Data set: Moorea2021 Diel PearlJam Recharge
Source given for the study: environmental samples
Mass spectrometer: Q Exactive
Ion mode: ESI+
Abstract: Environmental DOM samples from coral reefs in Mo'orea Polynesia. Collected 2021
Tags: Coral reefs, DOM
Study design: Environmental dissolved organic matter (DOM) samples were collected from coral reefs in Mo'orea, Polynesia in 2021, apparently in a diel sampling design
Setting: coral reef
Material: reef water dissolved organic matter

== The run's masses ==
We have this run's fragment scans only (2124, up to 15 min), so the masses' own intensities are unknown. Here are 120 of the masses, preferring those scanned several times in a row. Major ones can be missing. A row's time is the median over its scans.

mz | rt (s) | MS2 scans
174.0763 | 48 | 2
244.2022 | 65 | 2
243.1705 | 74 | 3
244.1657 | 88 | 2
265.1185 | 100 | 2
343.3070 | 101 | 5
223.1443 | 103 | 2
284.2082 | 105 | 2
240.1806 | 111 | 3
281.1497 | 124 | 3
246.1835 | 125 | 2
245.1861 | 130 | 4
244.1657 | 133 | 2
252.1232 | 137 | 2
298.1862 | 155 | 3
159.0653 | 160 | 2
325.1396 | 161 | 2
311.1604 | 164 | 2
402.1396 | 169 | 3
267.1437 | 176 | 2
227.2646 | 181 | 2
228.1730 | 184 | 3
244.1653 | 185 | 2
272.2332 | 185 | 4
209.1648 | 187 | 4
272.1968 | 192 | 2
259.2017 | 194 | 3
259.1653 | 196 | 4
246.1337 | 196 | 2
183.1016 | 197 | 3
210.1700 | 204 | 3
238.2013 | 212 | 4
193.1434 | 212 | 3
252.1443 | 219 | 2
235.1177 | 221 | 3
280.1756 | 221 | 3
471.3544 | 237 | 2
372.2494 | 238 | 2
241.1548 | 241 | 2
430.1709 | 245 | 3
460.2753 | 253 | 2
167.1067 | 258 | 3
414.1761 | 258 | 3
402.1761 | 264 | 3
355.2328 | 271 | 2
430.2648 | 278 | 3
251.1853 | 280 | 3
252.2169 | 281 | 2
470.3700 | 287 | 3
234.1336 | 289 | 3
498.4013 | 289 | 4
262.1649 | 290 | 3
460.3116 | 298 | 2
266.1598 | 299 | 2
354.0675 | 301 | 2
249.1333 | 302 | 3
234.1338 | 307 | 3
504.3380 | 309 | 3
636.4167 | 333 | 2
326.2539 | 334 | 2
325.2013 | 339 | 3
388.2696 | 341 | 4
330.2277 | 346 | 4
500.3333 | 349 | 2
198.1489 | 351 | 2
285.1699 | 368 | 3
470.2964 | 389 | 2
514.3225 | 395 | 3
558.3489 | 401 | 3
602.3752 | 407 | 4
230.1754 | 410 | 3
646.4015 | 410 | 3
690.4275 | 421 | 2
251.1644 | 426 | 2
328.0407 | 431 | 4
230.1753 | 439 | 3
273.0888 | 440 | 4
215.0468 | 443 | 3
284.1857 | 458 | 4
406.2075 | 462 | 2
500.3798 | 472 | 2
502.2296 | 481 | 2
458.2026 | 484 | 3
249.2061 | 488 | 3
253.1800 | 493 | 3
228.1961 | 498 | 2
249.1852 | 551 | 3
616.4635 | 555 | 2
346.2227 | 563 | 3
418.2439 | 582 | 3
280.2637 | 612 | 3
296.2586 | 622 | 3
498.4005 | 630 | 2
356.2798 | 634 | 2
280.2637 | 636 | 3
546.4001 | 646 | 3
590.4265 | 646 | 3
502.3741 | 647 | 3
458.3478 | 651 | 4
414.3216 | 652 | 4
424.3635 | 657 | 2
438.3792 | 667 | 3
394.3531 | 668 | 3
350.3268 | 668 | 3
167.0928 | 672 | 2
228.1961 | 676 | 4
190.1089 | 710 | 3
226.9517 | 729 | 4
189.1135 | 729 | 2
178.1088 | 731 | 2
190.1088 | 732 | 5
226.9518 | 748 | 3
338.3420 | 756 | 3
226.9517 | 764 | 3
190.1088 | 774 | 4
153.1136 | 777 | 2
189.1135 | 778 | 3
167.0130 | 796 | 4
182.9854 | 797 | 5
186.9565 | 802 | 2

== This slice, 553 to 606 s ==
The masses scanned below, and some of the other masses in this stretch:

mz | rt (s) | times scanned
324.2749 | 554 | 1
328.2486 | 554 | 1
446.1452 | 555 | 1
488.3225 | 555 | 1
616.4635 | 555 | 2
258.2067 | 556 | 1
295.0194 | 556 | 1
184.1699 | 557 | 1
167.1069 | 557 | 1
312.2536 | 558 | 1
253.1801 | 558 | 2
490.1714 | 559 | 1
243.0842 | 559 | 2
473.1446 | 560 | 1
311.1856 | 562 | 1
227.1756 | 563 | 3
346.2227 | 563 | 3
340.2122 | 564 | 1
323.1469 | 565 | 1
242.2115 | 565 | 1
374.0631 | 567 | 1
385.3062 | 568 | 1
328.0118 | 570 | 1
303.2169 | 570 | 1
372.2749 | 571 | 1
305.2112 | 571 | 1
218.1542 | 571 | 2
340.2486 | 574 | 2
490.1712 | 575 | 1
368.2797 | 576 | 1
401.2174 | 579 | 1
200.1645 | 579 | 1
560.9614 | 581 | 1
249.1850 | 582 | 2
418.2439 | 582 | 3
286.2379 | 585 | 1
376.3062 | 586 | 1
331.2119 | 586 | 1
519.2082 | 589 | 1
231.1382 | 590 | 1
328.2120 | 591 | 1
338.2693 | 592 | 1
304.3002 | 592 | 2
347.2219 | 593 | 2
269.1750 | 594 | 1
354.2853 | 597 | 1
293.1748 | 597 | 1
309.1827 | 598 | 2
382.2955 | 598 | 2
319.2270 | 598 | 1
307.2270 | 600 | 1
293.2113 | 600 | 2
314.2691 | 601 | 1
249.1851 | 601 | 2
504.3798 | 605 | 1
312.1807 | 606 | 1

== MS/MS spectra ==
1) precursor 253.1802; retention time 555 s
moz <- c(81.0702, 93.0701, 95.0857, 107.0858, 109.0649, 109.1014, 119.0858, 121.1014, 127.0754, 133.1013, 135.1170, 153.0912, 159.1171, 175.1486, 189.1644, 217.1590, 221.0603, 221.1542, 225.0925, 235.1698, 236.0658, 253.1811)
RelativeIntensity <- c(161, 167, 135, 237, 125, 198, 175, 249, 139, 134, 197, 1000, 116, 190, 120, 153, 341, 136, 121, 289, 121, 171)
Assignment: Likely formula C15H24O3 ([M+H]+, ion C15H25O3+). Estimated probability 0.91.
Peak assignments:
  81.0702: C6H9+
  93.0701: C7H9+
  95.0857: C7H11+
  107.0858: C8H11+
  109.0649: C7H9O+
  109.1014: C8H13+
  119.0858: C9H11+
  121.1014: C9H13+
  127.0754: C7H11O2+
  133.1013: C10H13+
  135.1170: C10H15+
  153.0912: C9H13O2+
  159.1171: C12H15+
  175.1486: C13H19+ (C2H6O3 lost)
  189.1644: C14H21+ (CH2O2 + H2O lost)
  217.1590: C15H21O+ (2 H2O lost)
  221.1542: C14H21O2+ (CH4O lost)
  235.1698: C15H23O2+ (H2O lost)
  253.1811: precursor

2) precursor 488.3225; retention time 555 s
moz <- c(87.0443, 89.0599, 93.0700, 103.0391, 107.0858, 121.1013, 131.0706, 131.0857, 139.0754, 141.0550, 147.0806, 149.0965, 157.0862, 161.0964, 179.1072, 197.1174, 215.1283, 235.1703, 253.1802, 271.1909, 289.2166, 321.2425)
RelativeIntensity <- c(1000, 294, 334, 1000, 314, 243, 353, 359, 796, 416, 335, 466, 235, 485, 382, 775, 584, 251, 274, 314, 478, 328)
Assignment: Best ion formula, uncertain: C25H46NO8+. Estimated probability 0.57.
Peak assignments:
  87.0443: C4H7O2+
  89.0599: C4H9O2+
  93.0700: C7H9+
  103.0391: C4H7O3+
  107.0858: C8H11+
  121.1013: C9H13+
  131.0706: C6H11O3+
  131.0857: C10H11+
  139.0754: C8H11O2+
  141.0550: C7H9O3+
  147.0806: C10H11O+
  149.0965: C10H13O+
  157.0862: C8H13O3+
  161.0964: C11H13O+
  179.1072: C11H15O2+
  197.1174: C11H17O3+
  215.1283: C11H19O4+
  235.1703: C15H23O2+
  253.1802: C15H25O3+
  271.1909: C15H27O4+
  321.2425: C20H33O3+

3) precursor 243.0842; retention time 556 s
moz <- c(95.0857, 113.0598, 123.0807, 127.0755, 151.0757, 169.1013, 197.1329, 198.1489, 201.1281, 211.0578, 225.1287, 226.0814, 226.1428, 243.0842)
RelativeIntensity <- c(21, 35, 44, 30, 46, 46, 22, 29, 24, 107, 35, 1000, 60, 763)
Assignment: Likely formula C15H14OS ([M+H]+, ion C15H15OS+). Estimated probability 0.88.
Possible structures for C15H14OS [M+H]+ (probability):
  9,9-dimethylthioxanthene 10-oxide, CC1(C)c2ccccc2S(=O)c2ccccc21: 0.10
  2,7-dimethyl-9H-thioxanthene 10-oxide, Cc1ccc2c(c1)Cc1cc(C)ccc1S2=O: 0.07
  2-ethyl-8-methyldibenzothiophene 5-oxide, CCc1ccc2c(c1)-c1cc(C)ccc1S2=O: 0.04
  1,2-dimethyl-9H-thioxanthene 10-oxide, Cc1ccc2c(c1C)Cc1ccccc1S2=O: 0.04
  none of these: 0.75
Peak assignments:
  123.0807: C8H11O+
  169.1013: C13H13+ (C2H2OS lost)
  211.0578: C14H11S+ (CH4O lost)
  226.0814: C15H14S+•
  243.0842: precursor

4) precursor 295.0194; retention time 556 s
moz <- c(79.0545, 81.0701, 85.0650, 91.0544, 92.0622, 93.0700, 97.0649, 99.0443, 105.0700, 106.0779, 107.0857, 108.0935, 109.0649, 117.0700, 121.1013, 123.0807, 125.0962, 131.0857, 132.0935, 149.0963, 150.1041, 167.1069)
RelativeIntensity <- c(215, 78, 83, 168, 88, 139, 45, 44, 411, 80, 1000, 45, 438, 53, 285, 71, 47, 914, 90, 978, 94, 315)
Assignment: Low-mass fragments fit 93.0700 C7H9+, 91.0544 C7H7+, 85.0650 C5H9O+, 81.0701 C6H9+, 79.0545 C6H7+. Possible markers: 91.0544 (benzyl or tropylium).

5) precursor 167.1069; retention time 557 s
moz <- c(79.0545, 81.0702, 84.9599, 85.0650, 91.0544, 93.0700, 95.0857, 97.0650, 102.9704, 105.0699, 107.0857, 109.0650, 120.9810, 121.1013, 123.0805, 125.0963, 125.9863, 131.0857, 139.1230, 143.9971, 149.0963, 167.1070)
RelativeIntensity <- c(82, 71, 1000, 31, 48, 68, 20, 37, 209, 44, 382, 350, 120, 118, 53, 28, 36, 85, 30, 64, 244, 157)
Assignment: Likely formula C10H14O2 ([M+H]+, ion C10H15O2+).

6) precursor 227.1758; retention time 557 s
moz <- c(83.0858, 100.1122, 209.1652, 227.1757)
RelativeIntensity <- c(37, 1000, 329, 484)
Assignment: The ion is C12H23N2O2+. Estimated probability 1.00.
Peak assignments:
  100.1122: C6H14N+
  209.1652: C12H21N2O+ (H2O lost)
  227.1757: precursor

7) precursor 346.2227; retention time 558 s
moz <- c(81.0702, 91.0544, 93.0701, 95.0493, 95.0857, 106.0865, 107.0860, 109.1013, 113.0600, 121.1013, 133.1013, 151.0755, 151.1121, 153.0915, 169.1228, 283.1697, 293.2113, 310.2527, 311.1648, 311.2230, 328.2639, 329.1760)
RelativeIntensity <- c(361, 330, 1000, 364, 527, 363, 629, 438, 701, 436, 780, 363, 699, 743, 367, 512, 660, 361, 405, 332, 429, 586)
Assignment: The ion is C17H32NO6+. This ion alone may not settle the call. Estimated probability 0.94.
Peak assignments:
  81.0702: C6H9+
  91.0544: C7H7+
  93.0701: C7H9+
  95.0493: C6H7O+
  95.0857: C7H11+
  106.0865: C4H12NO2+
  107.0860: C8H11+
  109.1013: C8H13+
  113.0600: C6H9O2+
  121.1013: C9H13+
  133.1013: C10H13+
  151.0755: C9H11O2+
  151.1121: C10H15O+
  153.0915: C9H13O2+
  169.1228: C10H17O2+

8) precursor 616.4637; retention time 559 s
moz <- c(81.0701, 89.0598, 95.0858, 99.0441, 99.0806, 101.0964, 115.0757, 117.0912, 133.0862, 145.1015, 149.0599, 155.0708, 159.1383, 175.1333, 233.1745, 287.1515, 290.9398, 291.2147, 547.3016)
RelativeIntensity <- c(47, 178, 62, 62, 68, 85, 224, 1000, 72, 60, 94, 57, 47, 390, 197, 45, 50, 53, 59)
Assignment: [M+NH4]+ of C30H62O11: PPG (10), CC(O)COC(C)COC(C)COC(C)COC(C)COC(C)COC(C)COC(C)COC(C)COC(C)CO, or an isomer much like it. Estimated probability 0.91.
Possible structures for C30H62O11 [M+NH4]+ (probability):
  PPG (10), CC(O)COC(C)COC(C)COC(C)COC(C)COC(C)COC(C)COC(C)COC(C)COC(C)CO: 0.46
  CC(O)COC(C)COC(C)COC(C)COC(C)COCC(C)OCC(C)OCC(C)OCC(C)OCC(C)O: 0.10
  none of these: 0.44
Peak assignments:
  81.0701: C6H9+
  89.0598: C4H9O2+
  95.0858: C7H11+
  99.0441: C5H7O2+
  99.0806: C6H11O+
  101.0964: C6H13O+
  115.0757: C6H11O2+
  117.0912: C6H13O2+
  133.0862: C6H13O3+
  145.1015: C11H13+
  149.0599: C9H9O2+
  155.0708: C8H11O3+
  159.1383: C9H19O2+
  175.1333: C9H19O3+
  233.1745: C12H25O4+

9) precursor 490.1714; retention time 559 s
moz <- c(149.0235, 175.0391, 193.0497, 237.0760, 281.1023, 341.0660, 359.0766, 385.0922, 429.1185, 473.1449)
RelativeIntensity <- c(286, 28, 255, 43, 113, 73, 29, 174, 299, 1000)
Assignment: Likely formula C24H24O10 ([M+NH4]+, ion C24H28NO10+). Estimated probability 0.99. Class: Carboxylic acids and derivatives.
Possible structures for C24H24O10 [M+NH4]+ (probability):
  O=C1OCCOCCOC(=O)c2ccc(cc2)C(=O)OCCOCCOC(=O)c2ccc1cc2: 0.22
  O=C1OCCOCCOC(=O)c2cccc(c2)C(=O)OCCOCCOC(=O)c2cccc1c2: 0.13
  O=C1OCCOCCOC(=O)c2ccccc2C(=O)OCCOCCOC(=O)c2ccccc21: 0.05
  none of these: 0.60
Peak assignments:
  149.0235: C8H5O3+
  193.0497: C10H9O4+
  237.0760: C12H13O5+
  281.1023: C14H17O6+
  341.0660: C18H13O7+
  385.0922: C20H17O8+
  429.1185: C22H21O9+ (C2H7NO lost)
  473.1449: C24H25O10+ (NH3 lost)

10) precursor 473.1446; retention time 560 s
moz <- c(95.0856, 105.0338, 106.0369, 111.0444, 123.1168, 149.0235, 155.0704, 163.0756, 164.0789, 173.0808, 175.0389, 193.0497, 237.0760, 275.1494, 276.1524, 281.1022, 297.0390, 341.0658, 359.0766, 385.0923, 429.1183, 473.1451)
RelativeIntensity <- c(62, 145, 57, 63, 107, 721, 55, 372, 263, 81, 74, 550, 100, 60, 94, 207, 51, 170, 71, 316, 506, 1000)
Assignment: Appears at about the same time as scan 9, and the two masses fit one molecule, C24H24O10, as [M+NH4]+ there and [M+H]+ here. [M+H]+ of C24H24O10; a weak lead is O=C1OCCOCCOC(=O)c2ccc(cc2)C(=O)OCCOCCOC(=O)c2ccc1cc2 or something close to it. Estimated probability 0.51. Class: Carboxylic acids and derivatives.
Possible structures for C24H24O10 [M+H]+ (probability):
  O=C1OCCOCCOC(=O)c2ccc(cc2)C(=O)OCCOCCOC(=O)c2ccc1cc2: 0.26
  O=C1OCCOCCOC(=O)c2ccccc2C(=O)OCCOCCOC(=O)c2ccccc21: 0.06
  none of these: 0.68
Peak assignments:
  95.0856: C7H11+
  105.0338: C7H5O+
  111.0444: C6H7O2+
  123.1168: C9H15+
  149.0235: C8H5O3+
  155.0704: C8H11O3+
  163.0756: C10H11O2+
  173.0808: C8H13O4+
  175.0389: C10H7O3+
  193.0497: C10H9O4+
  237.0760: C12H13O5+
  281.1022: C14H17O6+
  297.0390: C16H9O6+
  341.0658: C18H13O7+
  359.0766: C18H15O8+
  385.0923: C20H17O8+ (C4H8O2 lost)
  429.1183: C22H21O9+ (C2H4O lost)
  473.1451: precursor

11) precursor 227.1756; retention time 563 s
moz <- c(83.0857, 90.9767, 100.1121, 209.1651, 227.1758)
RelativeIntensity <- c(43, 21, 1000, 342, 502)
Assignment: The ion is C12H23N2O2+. Estimated probability 1.00.
Peak assignments:
  83.0857: C6H11+
  100.1121: C6H14N+
  209.1651: C12H21N2O+ (H2O lost)
  227.1758: precursor

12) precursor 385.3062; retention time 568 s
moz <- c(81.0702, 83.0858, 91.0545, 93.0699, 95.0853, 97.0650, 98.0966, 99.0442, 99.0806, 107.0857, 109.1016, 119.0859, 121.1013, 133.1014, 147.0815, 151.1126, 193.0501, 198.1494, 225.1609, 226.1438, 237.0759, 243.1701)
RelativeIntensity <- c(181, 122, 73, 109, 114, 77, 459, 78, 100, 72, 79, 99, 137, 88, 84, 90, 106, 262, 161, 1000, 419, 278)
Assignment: Best ion formula, uncertain: C21H41N2O4+. A better scan would help confirm this. Estimated probability 0.77.
Peak assignments:
  81.0702: C6H9+
  83.0858: C6H11+
  91.0545: C7H7+
  93.0699: C7H9+
  95.0853: C7H11+
  97.0650: C6H9O+
  98.0966: C6H12N+
  99.0442: C5H7O2+
  99.0806: C6H11O+
  107.0857: C8H11+
  109.1016: C8H13+
  119.0859: C9H11+
  121.1013: C9H13+
  133.1014: C10H13+
  147.0815: C10H11O+
  151.1126: C10H15O+
  198.1494: C11H20NO2+
  225.1609: C12H21N2O2+
  226.1438: C12H20NO3+
  243.1701: C12H23N2O3+

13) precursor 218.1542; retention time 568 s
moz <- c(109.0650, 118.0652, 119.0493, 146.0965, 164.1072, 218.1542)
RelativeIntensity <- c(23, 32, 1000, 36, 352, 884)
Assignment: Likely formula C14H19NO ([M+H]+, ion C14H20NO+). Estimated probability 0.98. Class: Benzene and substituted derivatives.
Peak assignments:
  119.0493: C8H7O+ (C6H13N lost)
  164.1072: C10H14NO+ (C4H6 lost)
  218.1542: precursor

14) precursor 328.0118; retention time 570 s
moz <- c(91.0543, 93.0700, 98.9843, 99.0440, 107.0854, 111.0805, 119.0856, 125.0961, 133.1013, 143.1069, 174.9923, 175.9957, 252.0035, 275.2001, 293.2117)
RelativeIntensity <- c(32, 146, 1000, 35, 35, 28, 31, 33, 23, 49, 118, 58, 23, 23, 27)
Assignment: Best ion formula, uncertain: C9H19Cl3O4P+. What was isolated is the M+1 isotope of that ion. Estimated probability 0.69.

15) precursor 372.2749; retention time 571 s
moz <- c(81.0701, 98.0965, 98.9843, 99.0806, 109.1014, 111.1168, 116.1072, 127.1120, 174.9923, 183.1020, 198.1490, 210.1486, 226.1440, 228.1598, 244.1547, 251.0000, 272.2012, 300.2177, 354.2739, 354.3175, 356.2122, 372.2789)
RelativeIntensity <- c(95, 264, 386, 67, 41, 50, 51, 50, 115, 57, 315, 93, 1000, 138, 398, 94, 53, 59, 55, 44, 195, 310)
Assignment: The ion is C20H38NO5+. Estimated probability 0.99.
Peak assignments:
  81.0701: C6H9+
  98.0965: C6H12N+
  99.0806: C6H11O+
  109.1014: C8H13+
  111.1168: C8H15+
  116.1072: C6H14NO+
  127.1120: C8H15O+
  183.1020: C10H15O3+
  198.1490: C11H20NO2+
  210.1486: C12H20NO2+
  226.1440: C12H20NO3+
  228.1598: C12H22NO3+
  244.1547: C12H22NO4+
  272.2012: C18H26NO+
  300.2177: C16H30NO4+ (C4H8O lost)
  372.2789: precursor

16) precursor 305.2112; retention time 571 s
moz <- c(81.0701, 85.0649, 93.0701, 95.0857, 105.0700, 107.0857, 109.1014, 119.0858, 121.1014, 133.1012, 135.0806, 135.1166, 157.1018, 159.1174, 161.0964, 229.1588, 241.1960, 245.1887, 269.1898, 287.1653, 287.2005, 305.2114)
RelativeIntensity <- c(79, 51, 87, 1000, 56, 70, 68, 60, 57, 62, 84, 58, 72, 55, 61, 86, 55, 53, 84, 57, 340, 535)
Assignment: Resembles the [M+H]+ spectrum of 1,7,7-Trimethyl-1,2,3,3a,5a,6,7,8-Octahydrocyclopenta[c]pentalene-4-Carboxylic Acid (CC1CCC2C(C(=O)O)=CC3CC(C)(C)CC132, m/z 235.1693); the precursor differs by +C4H6O. That gives C19H28O3 ([M+H]+). Treat the relationship as a lead only.
Peak assignments:
  81.0701: C6H9+
  93.0701: C7H9+
  95.0857: C7H11+
  105.0700: C8H9+
  107.0857: C8H11+
  109.1014: C8H13+
  119.0858: C9H11+
  121.1014: C9H13+
  133.1012: C10H13+
  135.0806: C9H11O+
  135.1166: C10H15+
  157.1018: C12H13+
  159.1174: C12H15+
  161.0964: C11H13O+
  229.1588: C16H21O+ (C3H8O2 lost)
  269.1898: C19H25O+ (2 H2O lost)
  287.2005: C19H27O2+ (H2O lost)
  305.2114: precursor

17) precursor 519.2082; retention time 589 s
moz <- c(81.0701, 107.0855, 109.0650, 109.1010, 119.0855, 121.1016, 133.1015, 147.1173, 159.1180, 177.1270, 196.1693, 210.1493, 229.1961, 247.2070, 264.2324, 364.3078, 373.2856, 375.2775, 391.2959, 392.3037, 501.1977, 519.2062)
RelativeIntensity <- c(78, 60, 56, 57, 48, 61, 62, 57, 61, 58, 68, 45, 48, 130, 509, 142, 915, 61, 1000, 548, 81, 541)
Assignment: Low-mass fragments fit 147.1173 C11H15+, 133.1015 C10H13+, 121.1016 C9H13+, 109.1010 C8H13+, 109.0650 C7H9O+, 107.0855 C8H11+, 81.0701 C6H9+.

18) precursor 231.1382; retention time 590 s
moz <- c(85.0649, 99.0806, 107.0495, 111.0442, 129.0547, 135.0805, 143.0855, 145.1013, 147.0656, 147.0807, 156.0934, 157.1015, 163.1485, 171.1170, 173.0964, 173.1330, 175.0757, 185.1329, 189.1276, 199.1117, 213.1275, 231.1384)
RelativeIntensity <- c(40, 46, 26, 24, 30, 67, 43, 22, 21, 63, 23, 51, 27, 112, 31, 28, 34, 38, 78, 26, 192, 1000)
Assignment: The ion is C15H19O2+. Estimated probability 0.99.
Peak assignments:
  85.0649: C5H9O+
  99.0806: C6H11O+
  107.0495: C7H7O+
  111.0442: C6H7O2+
  135.0805: C9H11O+ (C6H8O lost)
  143.0855: C11H11+ (C4H8O2 lost)
  145.1013: C11H13+ (C4H6O2 lost)
  147.0807: C10H11O+ (C5H8O lost)
  156.0934: C12H12+•
  157.1015: C12H13+ (C3H6O2 lost)
  171.1170: C13H15+ (C2H4O2 lost)
  173.0964: C12H13O+ (C3H6O lost)
  173.1330: C13H17+ (C2H2O2 lost)
  175.0757: C11H11O2+ (C4H8 lost)
  185.1329: C14H17+ (CH2O2 lost)
  189.1276: C13H17O+ (C2H2O lost)
  199.1117: C14H15O+ (CH4O lost)
  213.1275: C15H17O+ (H2O lost)
  231.1384: precursor

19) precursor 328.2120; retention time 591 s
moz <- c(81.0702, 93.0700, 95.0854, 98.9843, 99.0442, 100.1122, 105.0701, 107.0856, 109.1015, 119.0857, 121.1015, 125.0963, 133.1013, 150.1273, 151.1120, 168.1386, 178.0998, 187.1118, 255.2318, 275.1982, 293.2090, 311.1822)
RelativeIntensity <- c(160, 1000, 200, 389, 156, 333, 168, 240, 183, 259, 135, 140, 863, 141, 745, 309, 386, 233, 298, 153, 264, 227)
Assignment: The ion is C17H30NO5+. Estimated probability 0.98.
Peak assignments:
  81.0702: C6H9+
  93.0700: C7H9+
  95.0854: C7H11+
  99.0442: C5H7O2+
  105.0701: C8H9+
  107.0856: C8H11+
  109.1015: C8H13+
  119.0857: C9H11+
  121.1015: C9H13+
  125.0963: C8H13O+
  133.1013: C10H13+
  150.1273: C10H16N+
  151.1120: C10H15O+
  168.1386: C10H18NO+
  178.0998: C11H14O2+•

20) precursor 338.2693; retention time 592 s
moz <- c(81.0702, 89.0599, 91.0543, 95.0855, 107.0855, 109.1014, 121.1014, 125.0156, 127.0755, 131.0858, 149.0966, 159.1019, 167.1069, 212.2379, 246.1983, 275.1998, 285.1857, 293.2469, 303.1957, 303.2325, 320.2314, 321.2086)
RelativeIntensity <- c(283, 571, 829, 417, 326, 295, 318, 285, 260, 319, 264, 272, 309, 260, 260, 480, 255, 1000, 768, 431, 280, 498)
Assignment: The ion is C20H36NO3+. Estimated probability 1.00.
Peak assignments:
  81.0702: C6H9+
  91.0543: C7H7+
  95.0855: C7H11+
  107.0855: C8H11+
  109.1014: C8H13+
  121.1014: C9H13+
  127.0755: C7H11O2+
  131.0858: C10H11+
  149.0966: C10H13O+
  159.1019: C8H15O3+
  167.1069: C10H15O2+
  212.2379: C14H30N+
  246.1983: C17H26O+•
  275.1998: C18H27O2+
  293.2469: C19H33O2+ (CH3NO lost)
  303.2325: C20H31O2+ (H2O + NH3 lost)

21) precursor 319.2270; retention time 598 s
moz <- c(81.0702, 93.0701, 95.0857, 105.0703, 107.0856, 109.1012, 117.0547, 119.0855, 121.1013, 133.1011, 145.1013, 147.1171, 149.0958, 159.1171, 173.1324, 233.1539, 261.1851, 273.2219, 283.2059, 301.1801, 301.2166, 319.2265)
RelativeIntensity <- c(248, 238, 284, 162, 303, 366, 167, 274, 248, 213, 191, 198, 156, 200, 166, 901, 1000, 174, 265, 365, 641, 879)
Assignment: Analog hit: Androsterone | CC12CCC3C(CCC4CC(O)CCC43C)C1CCC2=O | [M+H-H2O]+ | delta +46.0055 | +CH2O2. Ion formula C20H31O3+. The scaffold is a hypothesis.
Peak assignments:
  81.0702: C6H9+
  93.0701: C7H9+
  95.0857: C7H11+
  105.0703: C8H9+
  107.0856: C8H11+
  109.1012: C8H13+
  119.0855: C9H11+
  121.1013: C9H13+
  133.1011: C10H13+
  145.1013: C11H13+
  147.1171: C11H15+
  159.1171: C12H15+
  173.1324: C13H17+
  233.1539: C15H21O2+ (C5H10O lost)
  261.1851: C17H25O2+ (C3H6O lost)
  273.2219: C19H29O+ (CH2O2 lost)
  301.2166: C20H29O2+ (H2O lost)
  319.2265: precursor

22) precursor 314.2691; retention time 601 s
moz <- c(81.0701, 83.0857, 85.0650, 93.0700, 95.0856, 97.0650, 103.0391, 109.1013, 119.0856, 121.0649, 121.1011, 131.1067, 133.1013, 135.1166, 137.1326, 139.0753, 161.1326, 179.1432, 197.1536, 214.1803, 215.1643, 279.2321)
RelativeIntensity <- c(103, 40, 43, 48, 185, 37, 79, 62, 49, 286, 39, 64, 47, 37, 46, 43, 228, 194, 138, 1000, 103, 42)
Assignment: The ion is C18H36NO3+. Estimated probability 0.91.
Peak assignments:
  81.0701: C6H9+
  83.0857: C6H11+
  85.0650: C5H9O+
  93.0700: C7H9+
  95.0856: C7H11+
  103.0391: C4H7O3+
  109.1013: C8H13+
  119.0856: C9H11+
  121.0649: C8H9O+
  131.1067: C7H15O2+
  133.1013: C10H13+
  137.1326: C10H17+
  139.0753: C8H11O2+
  161.1326: C12H17+
  197.1536: C12H21O2+
  214.1803: C12H24NO2+
  215.1643: C12H23O3+ (C6H13N lost)
  279.2321: C18H31O2+ (H2O + NH3 lost)

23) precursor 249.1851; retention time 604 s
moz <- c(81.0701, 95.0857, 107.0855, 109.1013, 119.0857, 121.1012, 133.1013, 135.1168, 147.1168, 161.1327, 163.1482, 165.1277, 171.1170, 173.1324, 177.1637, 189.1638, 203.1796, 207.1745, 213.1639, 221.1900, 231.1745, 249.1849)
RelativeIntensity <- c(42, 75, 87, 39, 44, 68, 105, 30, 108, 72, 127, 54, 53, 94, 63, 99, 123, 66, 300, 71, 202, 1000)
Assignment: The ion is C16H25O2+. Estimated probability 1.00.
Peak assignments:
  81.0701: C6H9+
  95.0857: C7H11+
  107.0855: C8H11+
  109.1013: C8H13+
  119.0857: C9H11+
  121.1012: C9H13+
  133.1013: C10H13+
  135.1168: C10H15+
  147.1168: C11H15+
  161.1327: C12H17+ (C4H8O2 lost)
  163.1482: C12H19+ (C4H6O2 lost)
  165.1277: C11H17O+ (C5H8O lost)
  171.1170: C13H15+
  173.1324: C13H17+ (C3H8O2 lost)
  177.1637: C13H21+ (C3H4O2 lost)
  189.1638: C14H21+ (C2H4O2 lost)
  203.1796: C15H23+ (CH2O2 lost)
  207.1745: C14H23O+ (C2H2O lost)
  213.1639: C16H21+ (2 H2O lost)
  221.1900: C15H25O+ (CO lost)
  231.1745: C16H23O+ (H2O lost)
  249.1849: precursor

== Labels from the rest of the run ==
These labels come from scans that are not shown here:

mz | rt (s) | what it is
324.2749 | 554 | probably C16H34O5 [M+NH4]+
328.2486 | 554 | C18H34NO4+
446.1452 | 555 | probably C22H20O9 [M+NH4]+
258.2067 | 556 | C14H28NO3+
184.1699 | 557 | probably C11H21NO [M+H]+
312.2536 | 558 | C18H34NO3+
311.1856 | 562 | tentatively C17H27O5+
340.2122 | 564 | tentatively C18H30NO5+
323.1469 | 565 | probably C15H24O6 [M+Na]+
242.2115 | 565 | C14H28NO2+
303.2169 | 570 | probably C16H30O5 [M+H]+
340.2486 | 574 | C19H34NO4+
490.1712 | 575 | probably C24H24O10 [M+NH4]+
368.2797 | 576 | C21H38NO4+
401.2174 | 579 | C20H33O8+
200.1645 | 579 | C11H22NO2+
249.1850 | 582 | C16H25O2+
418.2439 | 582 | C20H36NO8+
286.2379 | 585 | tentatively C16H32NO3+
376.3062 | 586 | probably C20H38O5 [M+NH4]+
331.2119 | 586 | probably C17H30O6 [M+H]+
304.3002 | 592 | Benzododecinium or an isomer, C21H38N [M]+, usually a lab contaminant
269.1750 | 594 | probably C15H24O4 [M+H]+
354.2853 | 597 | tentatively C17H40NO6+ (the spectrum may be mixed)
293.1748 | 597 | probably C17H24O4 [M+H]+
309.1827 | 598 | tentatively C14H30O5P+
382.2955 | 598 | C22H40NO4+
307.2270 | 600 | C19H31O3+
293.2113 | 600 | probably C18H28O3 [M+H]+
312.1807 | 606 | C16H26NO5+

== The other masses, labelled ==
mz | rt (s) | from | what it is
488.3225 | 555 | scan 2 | tentatively C25H46NO8+
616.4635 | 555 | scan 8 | PPG (10) or an isomer, C30H62O11 [M+NH4]+, usually a lab contaminant
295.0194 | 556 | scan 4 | unknown
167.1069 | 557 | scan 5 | probably C10H14O2 [M+H]+
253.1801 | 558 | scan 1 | probably C15H24O3 [M+H]+
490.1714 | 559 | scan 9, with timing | probably [M+NH4]+ of the molecule that gives 473.1446 (C24H24O10), usually a lab contaminant
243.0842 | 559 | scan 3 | probably C15H14OS [M+H]+
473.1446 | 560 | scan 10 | tentatively O=C1OCCOCCOC(=O)c2ccc(cc2)C(=O)OCCOCCOC(=O)c2ccc1cc2 or an isomer, C24H24O10 [M+H]+, usually a lab contaminant
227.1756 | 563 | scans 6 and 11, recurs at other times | C12H23N2O2+ (perhaps background, or a peak's tail)
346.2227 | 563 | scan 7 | probably C17H32NO6+
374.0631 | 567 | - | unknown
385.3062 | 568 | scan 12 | tentatively C21H41N2O4+
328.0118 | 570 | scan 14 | perhaps an isotope peak of C9H19Cl3O4P+
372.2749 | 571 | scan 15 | C20H38NO5+
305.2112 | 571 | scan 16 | probably C19H28O3 [M+H]+
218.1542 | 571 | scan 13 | probably C14H19NO [M+H]+
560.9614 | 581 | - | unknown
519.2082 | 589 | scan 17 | unknown
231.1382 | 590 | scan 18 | C15H19O2+
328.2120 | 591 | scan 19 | C17H30NO5+
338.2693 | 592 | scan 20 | C20H36NO3+
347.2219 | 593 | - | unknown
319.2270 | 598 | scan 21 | C20H31O3+
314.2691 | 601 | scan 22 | C18H36NO3+
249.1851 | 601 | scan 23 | C16H25O2+
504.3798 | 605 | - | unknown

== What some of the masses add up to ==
- At 560 s, 2 masses probably come from one molecule, tentatively O=C1OCCOCCOC(=O)c2ccc(cc2)C(=O)OCCOCCOC(=O)c2ccc1cc2 or an isomer (C24H24O10), usually a lab contaminant: 473.1446 [M+H]+ and 490.1714 [M+NH4]+.